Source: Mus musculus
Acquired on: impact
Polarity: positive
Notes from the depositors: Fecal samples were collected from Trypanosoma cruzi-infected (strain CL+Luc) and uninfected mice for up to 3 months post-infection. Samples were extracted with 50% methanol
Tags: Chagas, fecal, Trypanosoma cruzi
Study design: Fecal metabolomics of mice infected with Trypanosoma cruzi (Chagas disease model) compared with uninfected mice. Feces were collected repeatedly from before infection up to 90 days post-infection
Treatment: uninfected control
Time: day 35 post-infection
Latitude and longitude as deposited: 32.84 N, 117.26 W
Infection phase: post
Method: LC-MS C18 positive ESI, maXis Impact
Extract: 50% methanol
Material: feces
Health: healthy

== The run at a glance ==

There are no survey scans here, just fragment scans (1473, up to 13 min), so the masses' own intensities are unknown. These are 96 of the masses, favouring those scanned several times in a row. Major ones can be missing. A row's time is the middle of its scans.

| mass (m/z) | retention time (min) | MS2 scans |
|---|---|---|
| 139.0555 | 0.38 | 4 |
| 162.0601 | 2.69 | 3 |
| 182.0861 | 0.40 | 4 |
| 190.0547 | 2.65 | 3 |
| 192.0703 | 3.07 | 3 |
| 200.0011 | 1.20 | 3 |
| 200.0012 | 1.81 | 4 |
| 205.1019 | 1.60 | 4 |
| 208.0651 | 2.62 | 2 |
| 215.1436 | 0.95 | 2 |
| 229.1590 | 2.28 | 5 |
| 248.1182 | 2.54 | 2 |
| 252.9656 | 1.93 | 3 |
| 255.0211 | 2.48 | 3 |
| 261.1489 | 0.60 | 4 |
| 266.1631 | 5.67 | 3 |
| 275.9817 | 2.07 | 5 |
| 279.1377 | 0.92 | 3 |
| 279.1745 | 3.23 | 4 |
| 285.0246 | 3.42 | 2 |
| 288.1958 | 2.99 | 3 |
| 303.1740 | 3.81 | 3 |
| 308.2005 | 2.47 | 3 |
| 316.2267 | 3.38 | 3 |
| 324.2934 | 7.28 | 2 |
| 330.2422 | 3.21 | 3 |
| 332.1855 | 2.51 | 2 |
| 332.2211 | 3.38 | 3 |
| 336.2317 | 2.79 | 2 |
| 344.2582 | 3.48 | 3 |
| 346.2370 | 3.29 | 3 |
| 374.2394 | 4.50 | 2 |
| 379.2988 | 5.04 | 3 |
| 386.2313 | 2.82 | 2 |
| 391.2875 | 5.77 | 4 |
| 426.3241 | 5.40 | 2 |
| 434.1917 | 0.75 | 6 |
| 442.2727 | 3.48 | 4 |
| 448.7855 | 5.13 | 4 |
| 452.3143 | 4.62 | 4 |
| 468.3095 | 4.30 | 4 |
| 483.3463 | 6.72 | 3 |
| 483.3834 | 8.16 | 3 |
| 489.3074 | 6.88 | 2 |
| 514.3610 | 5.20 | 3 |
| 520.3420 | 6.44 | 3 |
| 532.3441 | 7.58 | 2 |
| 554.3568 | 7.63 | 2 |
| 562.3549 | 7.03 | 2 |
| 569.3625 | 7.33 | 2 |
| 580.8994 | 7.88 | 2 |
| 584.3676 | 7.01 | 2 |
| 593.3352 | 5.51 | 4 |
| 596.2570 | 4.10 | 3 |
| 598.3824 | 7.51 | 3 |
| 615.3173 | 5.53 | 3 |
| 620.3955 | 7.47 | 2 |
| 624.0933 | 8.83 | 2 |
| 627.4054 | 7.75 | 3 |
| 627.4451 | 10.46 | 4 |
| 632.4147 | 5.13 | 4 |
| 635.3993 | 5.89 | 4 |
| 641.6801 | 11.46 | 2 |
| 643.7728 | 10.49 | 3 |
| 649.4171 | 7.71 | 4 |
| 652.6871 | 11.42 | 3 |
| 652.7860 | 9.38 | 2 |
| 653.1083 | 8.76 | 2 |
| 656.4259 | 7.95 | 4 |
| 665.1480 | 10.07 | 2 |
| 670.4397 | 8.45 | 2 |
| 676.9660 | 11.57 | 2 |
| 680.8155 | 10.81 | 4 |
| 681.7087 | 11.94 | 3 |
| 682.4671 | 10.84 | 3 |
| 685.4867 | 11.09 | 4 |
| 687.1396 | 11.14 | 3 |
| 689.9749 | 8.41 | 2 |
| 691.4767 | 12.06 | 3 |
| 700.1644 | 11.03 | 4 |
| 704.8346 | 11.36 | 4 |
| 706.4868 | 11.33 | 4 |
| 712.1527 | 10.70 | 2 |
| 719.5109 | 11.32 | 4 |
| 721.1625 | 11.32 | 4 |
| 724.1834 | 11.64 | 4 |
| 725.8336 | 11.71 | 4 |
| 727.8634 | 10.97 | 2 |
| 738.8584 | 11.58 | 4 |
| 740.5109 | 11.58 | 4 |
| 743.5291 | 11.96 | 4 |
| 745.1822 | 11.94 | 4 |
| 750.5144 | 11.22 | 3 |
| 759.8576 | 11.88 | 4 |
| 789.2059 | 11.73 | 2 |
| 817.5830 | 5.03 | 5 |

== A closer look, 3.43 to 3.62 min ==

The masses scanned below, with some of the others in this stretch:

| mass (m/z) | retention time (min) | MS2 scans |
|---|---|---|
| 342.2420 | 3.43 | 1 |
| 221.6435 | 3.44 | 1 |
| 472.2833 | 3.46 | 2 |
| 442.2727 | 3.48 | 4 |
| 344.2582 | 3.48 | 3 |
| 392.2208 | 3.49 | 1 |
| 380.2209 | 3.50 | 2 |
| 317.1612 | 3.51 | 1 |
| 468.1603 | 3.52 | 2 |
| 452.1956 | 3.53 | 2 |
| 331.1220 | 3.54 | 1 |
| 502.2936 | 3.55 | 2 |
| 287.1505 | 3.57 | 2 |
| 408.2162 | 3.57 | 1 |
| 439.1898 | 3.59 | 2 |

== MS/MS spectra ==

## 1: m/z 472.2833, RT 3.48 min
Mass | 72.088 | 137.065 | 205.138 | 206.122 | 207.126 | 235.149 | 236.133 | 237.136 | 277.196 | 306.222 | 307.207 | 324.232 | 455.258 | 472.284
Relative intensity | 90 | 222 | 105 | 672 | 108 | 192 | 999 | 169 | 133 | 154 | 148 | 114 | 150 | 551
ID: Best ion formula, uncertain: C26H38N3O5+. Estimated probability 0.64.
Peak formulas, by exact mass:
235.149: C18H19+
277.196: C21H25+
307.207: C22H27O+
455.258: C26H35N2O5+
472.284: C26H38N3O5+ precursor
Ranked candidates for C26H37N3O5 [M+H]+:
COc1cc(CCC(=O)NCCCN(CCCCN)C(=O)CCc2ccc(O)cc2)ccc1O (in silico), p=0.07
COc1cc(CCC(=O)NCCCCNCCCNC(=O)CCc2ccc(O)cc2)ccc1O (in silico), p=0.03
not listed, p=0.90

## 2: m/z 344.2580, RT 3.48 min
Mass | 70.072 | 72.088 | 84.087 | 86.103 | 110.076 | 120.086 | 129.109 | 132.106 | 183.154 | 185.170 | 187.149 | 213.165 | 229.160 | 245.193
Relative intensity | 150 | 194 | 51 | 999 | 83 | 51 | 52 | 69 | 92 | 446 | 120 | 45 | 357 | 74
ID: Best ion formula, uncertain: C17H34N3O4+. This scan alone may not settle the call. Some main peaks are unassigned, so the spectrum may be mixed.

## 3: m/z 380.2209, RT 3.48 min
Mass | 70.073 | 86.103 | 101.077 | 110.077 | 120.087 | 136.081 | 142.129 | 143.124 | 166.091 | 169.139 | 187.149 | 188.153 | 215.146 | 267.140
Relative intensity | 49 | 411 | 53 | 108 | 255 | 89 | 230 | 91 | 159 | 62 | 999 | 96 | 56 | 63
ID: C19H30N3O5+; most likely C19H29N3O5 as [M+H]+. No structure assigned.

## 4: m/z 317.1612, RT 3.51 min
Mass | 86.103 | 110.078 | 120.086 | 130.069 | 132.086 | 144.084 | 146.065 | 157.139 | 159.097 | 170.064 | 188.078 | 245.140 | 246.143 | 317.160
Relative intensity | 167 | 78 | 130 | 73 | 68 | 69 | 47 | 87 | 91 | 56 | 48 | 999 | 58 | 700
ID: Best ion formula, uncertain: C16H21N4O3+. Another ion of the same compound would help confirm this. Estimated probability 0.53.
Peak formulas, by exact mass:
245.140: C13H17N4O+
317.160: C16H21N4O3+ precursor

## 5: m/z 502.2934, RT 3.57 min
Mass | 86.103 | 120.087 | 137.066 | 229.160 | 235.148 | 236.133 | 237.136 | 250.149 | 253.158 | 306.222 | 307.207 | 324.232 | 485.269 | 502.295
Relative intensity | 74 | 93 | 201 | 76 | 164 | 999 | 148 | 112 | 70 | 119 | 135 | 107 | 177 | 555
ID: C27H40N3O6+; most likely C27H39N3O6 as [M+H]+. No structure assigned. Estimated probability 0.79.
Peak formulas, by exact mass:
229.160: C16H21O+
253.158: C13H21N2O3+
307.207: C22H27O+
485.269: C27H37N2O6+
Ranked candidates for C27H39N3O6 [M+H]+:
COc1cc(CCC(=O)NCCCCNCCCNC(=O)CCc2ccc(O)c(OC)c2)ccc1O (in silico), p=0.07
COc1cc(CCC(=O)NCCCCN(CCCN)C(=O)CCc2ccc(O)c(OC)c2)ccc1O (in silico), p=0.04
COc1ccc(CCC(=O)NCCCCNCCCNC(=O)CCc2ccc(OC)c(O)c2)cc1O (in silico), p=0.03
not listed, p=0.86

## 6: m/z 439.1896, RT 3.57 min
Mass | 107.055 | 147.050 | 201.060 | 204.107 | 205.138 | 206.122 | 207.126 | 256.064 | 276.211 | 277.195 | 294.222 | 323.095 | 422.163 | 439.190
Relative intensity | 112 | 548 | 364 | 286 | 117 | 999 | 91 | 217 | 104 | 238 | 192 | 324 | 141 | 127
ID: Best ion formula, uncertain: C24H27N2O6+. This scan alone may not settle the call. Some main peaks are unassigned, so the spectrum may be mixed.

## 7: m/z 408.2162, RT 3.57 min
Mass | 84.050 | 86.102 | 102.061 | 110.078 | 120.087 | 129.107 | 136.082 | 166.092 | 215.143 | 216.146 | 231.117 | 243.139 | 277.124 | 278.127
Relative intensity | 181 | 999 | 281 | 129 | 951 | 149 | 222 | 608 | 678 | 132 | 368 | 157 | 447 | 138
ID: C20H30N3O6+; most likely C20H29N3O6 as [M+H]+. No structure assigned.

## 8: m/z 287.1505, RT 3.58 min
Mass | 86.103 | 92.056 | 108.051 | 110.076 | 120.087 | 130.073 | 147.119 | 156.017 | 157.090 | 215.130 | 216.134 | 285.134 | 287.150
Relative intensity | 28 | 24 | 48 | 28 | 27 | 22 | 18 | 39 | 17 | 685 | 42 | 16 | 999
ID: C12H24NaO6+; most likely C12H24O6 as [M+Na]+. No structure assigned. This scan alone may not settle the call. Estimated probability 0.76.
Peak formulas, by exact mass:
215.130: C11H19O4+
287.150: C12H24NaO6+ precursor
Ranked candidates for C12H24O6 [M+Na]+:
3-[2-[2-(2-propoxyethoxy)ethoxy]ethoxy]propanoic acid, CCCOCCOCCOCCOCCC(=O)O, p=0.35
not listed, p=0.65

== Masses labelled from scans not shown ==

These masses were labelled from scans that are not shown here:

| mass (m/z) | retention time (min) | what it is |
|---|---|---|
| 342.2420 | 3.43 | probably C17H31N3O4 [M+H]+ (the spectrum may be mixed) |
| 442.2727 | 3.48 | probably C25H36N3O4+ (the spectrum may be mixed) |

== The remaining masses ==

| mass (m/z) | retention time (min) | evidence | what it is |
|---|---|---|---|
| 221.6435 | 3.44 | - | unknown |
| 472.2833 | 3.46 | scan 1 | tentatively C26H38N3O5+ |
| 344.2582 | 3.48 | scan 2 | tentatively C17H34N3O4+ (the spectrum may be mixed) |
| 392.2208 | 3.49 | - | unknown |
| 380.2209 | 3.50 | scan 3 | probably C19H29N3O5 [M+H]+ |
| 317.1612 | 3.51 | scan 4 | tentatively C16H21N4O3+ |
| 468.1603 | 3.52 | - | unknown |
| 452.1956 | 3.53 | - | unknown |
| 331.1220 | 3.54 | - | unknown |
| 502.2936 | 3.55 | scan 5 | probably C27H39N3O6 [M+H]+ |
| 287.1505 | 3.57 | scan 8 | probably C12H24O6 [M+Na]+ |
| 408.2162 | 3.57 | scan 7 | probably C20H29N3O6 [M+H]+ |
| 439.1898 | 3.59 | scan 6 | tentatively C24H27N2O6+ (the spectrum may be mixed) |